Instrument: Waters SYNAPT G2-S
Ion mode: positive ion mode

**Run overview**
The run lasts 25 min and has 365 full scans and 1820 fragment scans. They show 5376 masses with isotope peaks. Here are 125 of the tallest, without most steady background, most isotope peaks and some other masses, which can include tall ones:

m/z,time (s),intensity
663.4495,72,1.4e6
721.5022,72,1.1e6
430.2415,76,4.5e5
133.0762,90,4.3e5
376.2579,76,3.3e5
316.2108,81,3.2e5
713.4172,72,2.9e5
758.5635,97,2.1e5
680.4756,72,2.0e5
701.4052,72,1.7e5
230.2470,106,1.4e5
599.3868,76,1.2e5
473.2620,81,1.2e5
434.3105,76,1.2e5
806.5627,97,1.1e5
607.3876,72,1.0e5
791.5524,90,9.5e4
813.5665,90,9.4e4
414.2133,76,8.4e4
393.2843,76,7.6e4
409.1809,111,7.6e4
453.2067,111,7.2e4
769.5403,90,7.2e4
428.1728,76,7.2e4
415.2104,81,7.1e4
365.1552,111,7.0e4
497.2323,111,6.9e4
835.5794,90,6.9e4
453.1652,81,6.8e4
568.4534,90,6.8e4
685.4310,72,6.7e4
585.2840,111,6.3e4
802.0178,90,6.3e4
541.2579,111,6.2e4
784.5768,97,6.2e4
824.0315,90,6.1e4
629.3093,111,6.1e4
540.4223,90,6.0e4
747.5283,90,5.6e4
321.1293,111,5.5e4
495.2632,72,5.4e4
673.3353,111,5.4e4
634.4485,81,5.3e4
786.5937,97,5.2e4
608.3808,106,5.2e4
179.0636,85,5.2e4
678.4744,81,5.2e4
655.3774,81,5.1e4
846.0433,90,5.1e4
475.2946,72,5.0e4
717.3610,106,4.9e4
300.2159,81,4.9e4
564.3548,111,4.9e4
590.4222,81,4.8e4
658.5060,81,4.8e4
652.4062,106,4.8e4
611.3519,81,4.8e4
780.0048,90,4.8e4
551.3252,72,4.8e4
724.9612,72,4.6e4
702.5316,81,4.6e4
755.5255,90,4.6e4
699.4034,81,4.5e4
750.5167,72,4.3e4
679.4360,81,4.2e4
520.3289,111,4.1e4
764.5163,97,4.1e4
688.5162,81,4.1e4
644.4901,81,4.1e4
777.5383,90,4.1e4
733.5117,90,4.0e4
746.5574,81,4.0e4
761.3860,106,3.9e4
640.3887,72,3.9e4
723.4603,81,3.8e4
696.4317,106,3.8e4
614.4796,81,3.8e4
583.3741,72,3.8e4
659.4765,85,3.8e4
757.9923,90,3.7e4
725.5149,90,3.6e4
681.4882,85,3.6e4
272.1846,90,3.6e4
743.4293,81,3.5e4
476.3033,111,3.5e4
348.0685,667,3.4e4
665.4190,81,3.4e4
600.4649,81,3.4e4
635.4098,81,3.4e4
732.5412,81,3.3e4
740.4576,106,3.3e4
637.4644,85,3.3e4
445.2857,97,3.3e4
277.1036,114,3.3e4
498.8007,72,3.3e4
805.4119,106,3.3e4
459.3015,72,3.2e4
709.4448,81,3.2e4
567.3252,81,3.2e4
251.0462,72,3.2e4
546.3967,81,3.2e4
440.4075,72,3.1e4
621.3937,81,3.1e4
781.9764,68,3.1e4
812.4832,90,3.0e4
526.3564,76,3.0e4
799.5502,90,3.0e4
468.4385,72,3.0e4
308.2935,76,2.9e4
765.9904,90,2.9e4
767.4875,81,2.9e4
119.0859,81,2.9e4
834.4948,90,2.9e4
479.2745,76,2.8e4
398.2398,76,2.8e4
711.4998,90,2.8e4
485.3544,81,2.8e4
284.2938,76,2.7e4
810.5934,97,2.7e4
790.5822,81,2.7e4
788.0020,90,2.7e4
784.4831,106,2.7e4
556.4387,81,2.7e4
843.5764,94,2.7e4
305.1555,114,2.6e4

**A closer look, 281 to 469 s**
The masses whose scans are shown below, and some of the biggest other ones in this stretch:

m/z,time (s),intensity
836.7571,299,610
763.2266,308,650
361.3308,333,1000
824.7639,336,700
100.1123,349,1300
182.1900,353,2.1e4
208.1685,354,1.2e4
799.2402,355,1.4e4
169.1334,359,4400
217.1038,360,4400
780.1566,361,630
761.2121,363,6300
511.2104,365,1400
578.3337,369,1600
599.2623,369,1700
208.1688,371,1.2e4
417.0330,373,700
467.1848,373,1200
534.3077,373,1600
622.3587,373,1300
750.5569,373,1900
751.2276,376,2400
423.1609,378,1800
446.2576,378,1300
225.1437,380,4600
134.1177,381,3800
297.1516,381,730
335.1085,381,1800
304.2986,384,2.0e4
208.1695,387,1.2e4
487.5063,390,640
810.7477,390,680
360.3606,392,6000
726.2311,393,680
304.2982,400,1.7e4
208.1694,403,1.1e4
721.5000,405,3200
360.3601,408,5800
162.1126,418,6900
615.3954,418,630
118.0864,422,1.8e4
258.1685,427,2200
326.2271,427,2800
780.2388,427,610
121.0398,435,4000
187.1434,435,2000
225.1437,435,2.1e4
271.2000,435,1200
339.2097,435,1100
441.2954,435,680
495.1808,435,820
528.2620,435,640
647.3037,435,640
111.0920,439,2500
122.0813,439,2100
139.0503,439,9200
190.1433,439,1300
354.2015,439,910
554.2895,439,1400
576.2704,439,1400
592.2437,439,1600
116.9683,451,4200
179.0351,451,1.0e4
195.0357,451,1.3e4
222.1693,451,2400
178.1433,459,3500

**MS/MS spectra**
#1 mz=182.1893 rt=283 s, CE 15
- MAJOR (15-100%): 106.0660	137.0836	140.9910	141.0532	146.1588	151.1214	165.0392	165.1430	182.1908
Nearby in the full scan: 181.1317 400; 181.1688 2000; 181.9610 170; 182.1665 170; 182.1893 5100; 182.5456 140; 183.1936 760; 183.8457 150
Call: Tentative composition C12H24N+. Some main peaks are unassigned, so the spectrum may be mixed.

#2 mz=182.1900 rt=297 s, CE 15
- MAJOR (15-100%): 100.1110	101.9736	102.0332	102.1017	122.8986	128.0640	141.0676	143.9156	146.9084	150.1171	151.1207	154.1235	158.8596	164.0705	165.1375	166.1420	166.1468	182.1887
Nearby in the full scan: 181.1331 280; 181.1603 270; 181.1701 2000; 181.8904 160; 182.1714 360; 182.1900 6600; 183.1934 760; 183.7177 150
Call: Formula: undetermined. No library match.

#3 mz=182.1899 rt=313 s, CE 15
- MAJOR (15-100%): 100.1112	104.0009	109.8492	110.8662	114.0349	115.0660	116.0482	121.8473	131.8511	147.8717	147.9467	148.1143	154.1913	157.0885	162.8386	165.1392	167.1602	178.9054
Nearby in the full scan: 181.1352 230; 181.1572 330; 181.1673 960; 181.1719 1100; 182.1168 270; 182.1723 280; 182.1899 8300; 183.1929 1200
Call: Tentative composition C12H24N+. Some main peaks are unassigned, so the spectrum may be mixed.

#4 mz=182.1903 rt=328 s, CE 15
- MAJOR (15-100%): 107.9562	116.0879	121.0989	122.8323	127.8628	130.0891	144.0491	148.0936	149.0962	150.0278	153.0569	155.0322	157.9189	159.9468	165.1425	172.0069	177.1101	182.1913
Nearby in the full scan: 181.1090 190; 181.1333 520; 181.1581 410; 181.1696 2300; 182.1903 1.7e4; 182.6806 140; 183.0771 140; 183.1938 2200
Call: Tentative composition C12H24N+. A better scan would help confirm this. Some main peaks are unassigned, so the spectrum may be mixed.

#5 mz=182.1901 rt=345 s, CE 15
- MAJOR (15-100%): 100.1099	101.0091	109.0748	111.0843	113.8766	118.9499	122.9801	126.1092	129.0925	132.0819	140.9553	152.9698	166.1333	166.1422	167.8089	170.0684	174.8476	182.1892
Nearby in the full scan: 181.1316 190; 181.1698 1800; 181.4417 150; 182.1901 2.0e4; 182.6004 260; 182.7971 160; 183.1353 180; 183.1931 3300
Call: Tentative composition C12H24N+. Some main peaks are unassigned, so the spectrum may be mixed.

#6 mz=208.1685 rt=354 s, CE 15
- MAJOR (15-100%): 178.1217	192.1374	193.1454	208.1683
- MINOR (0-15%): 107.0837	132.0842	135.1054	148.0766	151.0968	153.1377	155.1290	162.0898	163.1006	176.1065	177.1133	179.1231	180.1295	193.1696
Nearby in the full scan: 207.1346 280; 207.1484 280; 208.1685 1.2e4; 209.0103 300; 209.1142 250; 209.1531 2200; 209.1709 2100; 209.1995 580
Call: Tentative composition C13H22NO+. Estimated probability 0.57.
Structure candidates for C13H21NO [M+H]+, most likely first: 0.13 CC(C)(C)c1ccc(O)c(C(C)(C)C)n1 (in silico); 0.87 not listed

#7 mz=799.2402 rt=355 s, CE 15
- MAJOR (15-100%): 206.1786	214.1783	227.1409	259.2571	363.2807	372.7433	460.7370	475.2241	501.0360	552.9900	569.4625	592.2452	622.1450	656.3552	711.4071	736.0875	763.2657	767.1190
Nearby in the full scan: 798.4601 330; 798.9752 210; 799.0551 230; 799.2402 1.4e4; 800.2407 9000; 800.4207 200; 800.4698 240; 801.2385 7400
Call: Precursor loses HCl to 763.2657. Formula: undetermined. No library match.

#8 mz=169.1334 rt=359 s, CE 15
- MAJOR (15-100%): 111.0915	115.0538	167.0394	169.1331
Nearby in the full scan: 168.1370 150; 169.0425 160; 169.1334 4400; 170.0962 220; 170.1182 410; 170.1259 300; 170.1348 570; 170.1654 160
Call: Tentative composition C9H17N2O+. A better scan would help confirm this.

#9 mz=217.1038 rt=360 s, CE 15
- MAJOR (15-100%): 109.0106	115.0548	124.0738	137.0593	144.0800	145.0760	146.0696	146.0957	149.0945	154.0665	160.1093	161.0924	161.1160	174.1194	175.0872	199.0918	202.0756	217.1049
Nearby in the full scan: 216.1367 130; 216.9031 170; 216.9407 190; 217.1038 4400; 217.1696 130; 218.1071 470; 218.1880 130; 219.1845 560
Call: Small ions: 115.0548 C9H7+. Formula: undetermined. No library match.

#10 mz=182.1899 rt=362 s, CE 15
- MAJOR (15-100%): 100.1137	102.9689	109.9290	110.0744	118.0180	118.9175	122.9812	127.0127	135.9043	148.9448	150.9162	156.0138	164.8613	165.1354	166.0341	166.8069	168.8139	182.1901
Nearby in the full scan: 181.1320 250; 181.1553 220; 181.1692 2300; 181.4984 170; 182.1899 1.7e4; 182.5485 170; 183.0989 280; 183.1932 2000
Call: Tentative composition C12H24N+. Some main peaks are unassigned, so the spectrum may be mixed.

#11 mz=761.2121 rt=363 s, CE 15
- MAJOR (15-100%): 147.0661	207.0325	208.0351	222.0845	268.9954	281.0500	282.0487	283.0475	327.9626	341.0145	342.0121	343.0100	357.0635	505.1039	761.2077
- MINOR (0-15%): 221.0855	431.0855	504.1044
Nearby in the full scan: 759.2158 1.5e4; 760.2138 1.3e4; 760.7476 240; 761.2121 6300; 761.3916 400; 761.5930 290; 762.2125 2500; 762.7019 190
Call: Reads as siloxane background ion. A better scan would help confirm this. Estimated probability 0.93.

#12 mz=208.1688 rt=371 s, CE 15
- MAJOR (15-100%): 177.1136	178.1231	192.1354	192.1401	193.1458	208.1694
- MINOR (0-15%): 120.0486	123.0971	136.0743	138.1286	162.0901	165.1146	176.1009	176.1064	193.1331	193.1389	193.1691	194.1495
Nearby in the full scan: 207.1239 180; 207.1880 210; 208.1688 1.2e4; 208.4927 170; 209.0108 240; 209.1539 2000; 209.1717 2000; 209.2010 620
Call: Tentative composition C13H22NO+. A better scan would help confirm this.

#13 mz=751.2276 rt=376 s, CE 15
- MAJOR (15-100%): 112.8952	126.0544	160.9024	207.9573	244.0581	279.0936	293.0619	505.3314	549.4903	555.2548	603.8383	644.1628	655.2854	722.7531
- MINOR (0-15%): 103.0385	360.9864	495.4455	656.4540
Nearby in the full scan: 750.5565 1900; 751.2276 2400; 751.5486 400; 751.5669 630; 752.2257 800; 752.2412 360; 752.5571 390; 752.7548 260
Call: Small ions: 103.0385 C4H7O3+. Formula: undetermined. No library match. The spectrum may be mixed.

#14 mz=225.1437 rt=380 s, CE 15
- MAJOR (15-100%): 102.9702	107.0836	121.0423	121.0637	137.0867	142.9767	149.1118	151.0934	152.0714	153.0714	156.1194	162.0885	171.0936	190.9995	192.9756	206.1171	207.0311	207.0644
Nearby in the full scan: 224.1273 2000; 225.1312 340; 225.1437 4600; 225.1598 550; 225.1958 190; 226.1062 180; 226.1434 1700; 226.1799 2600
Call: Formula: undetermined. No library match.

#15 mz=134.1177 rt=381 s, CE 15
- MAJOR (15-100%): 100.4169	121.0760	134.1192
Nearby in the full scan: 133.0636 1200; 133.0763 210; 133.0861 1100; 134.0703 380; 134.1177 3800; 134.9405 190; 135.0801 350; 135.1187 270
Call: Tentative composition C6H16NO2+. A better scan would help confirm this. Some main peaks are unassigned, so the spectrum may be mixed. The spectrum may be mixed.

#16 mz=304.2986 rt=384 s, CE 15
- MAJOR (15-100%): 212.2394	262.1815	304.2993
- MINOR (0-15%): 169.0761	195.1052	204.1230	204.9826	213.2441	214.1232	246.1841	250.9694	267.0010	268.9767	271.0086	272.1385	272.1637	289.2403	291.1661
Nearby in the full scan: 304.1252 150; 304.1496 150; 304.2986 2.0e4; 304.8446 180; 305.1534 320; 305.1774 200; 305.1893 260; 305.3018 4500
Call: Composition C21H38N+; not identified further.

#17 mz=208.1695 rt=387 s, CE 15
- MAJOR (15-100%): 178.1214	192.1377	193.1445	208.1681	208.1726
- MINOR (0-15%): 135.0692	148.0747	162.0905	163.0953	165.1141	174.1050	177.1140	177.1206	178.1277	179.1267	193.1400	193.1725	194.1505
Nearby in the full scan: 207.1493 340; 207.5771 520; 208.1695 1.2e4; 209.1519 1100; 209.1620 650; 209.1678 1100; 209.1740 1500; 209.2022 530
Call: Tentative composition C13H22NO+. A better scan would help confirm this. Estimated probability 0.71.

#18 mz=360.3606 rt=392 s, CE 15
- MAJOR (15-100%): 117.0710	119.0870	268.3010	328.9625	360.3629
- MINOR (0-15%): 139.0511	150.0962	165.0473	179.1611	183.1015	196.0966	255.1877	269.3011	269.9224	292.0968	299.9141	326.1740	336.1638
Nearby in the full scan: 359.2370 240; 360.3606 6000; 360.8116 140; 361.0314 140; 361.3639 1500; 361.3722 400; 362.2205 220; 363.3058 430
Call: Assigned ions: 268.3010 C18H38N+, 117.0710 C9H9+. Tentatively Cetalkonium, CCCCCCCCCCCCCCCC[N+](C)(C)Cc1ccccc1 or a related isomer (C25H46N, [M]+).

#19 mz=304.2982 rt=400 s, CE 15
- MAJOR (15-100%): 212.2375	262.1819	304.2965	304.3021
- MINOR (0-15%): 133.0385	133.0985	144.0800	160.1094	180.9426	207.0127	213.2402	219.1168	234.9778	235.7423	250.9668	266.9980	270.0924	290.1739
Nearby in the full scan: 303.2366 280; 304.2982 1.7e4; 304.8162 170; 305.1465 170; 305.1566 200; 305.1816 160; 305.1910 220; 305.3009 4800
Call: Tentatively Benzododecinium, CCCCCCCCCCCC[N+](C)(C)Cc1ccccc1 or a related isomer (C21H38N, [M]+). Estimated probability 0.56.

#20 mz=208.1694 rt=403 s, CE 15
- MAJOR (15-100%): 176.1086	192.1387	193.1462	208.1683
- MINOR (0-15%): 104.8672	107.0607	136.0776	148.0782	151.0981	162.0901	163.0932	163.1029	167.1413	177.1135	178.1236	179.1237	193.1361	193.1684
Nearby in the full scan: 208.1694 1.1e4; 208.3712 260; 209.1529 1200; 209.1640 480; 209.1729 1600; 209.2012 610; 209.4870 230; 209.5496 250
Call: Tentative composition C13H22NO+. A better scan would help confirm this. Estimated probability 0.74.

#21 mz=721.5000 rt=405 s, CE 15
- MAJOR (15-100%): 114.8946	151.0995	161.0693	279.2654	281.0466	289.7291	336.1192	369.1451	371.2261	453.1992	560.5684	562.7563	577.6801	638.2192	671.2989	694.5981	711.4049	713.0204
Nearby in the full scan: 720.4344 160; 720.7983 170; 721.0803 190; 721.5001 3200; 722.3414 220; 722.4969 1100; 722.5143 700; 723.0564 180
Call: Formula: undetermined. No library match.

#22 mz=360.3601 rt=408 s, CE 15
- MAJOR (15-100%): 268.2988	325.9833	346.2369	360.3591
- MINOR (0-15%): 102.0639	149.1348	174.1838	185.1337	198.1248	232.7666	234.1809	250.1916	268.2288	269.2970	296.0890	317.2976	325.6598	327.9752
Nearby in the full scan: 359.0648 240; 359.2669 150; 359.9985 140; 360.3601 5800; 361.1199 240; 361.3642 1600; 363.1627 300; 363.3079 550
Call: Precursor loses C3H9NO2 to 269.2970. Candidate ion formulas, none certain: C25H46N+, score 0.08. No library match.

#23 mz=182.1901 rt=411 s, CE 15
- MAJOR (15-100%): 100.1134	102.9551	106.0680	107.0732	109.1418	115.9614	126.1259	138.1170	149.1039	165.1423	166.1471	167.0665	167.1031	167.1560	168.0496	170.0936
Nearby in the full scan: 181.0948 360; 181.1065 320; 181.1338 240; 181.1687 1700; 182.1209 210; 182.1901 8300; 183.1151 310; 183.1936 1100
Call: Tentative composition C12H24N+. Some main peaks are unassigned, so the spectrum may be mixed.

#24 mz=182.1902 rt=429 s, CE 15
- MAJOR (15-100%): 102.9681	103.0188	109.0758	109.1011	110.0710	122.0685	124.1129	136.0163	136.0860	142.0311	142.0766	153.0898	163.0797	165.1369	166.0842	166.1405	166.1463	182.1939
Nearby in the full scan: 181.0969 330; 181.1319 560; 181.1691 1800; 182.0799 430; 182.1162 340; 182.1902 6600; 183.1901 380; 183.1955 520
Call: Small ions: 124.1129 C8H14N+, 109.1011 C8H13+. Formula: undetermined. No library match.

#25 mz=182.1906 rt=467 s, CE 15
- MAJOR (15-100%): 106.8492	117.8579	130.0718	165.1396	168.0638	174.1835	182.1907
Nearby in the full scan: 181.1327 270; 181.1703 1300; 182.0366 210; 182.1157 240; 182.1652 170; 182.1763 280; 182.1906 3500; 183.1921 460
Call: Tentative composition C12H24N+. A better scan would help confirm this. Some main peaks are unassigned, so the spectrum may be mixed. The spectrum may be mixed.

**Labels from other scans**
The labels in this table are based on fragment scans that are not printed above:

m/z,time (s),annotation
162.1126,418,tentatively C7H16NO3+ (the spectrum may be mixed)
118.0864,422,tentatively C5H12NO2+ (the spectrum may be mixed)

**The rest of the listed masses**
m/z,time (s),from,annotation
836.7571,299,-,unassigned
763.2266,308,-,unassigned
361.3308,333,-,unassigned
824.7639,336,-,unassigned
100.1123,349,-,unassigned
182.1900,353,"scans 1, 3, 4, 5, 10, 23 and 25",tentatively C12H24N+ (the spectrum may be mixed)
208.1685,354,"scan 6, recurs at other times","tentatively C13H22NO+ (perhaps background, or a peak's tail)"
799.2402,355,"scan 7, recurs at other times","unassigned (perhaps background, or a peak's tail)"
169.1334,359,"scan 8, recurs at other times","tentatively C9H17N2O+ (perhaps background, or a peak's tail)"
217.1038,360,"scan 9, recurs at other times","unassigned (perhaps background, or a peak's tail)"
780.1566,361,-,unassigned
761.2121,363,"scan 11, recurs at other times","probably a siloxane background ion (perhaps background, or a peak's tail)"
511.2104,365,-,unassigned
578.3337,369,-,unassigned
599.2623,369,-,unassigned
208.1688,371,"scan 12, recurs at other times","tentatively C13H22NO+ (perhaps background, or a peak's tail)"
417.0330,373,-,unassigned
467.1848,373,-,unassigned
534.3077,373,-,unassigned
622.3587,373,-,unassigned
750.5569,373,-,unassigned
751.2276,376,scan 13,unassigned
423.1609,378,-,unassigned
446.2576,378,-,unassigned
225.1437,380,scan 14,unassigned
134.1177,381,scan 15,tentatively C6H16NO2+ (the spectrum may be mixed)
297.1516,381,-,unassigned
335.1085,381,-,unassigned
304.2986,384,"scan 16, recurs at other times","probably C21H38N+ (perhaps background, or a peak's tail)"
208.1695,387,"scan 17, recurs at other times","tentatively C13H22NO+ (perhaps background, or a peak's tail)"
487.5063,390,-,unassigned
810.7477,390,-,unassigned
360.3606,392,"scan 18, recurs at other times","tentatively Cetalkonium or an isomer, C25H46N [M]+, usually a lab contaminant (perhaps background, or a peak's tail)"
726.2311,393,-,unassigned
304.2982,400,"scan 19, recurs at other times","tentatively Benzododecinium or an isomer, C21H38N [M]+, usually a lab contaminant (perhaps background, or a peak's tail)"
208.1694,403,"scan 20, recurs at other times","tentatively C13H22NO+ (perhaps background, or a peak's tail)"
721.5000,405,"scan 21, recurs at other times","unassigned (perhaps background, or a peak's tail)"
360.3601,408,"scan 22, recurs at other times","unassigned (perhaps background, or a peak's tail)"
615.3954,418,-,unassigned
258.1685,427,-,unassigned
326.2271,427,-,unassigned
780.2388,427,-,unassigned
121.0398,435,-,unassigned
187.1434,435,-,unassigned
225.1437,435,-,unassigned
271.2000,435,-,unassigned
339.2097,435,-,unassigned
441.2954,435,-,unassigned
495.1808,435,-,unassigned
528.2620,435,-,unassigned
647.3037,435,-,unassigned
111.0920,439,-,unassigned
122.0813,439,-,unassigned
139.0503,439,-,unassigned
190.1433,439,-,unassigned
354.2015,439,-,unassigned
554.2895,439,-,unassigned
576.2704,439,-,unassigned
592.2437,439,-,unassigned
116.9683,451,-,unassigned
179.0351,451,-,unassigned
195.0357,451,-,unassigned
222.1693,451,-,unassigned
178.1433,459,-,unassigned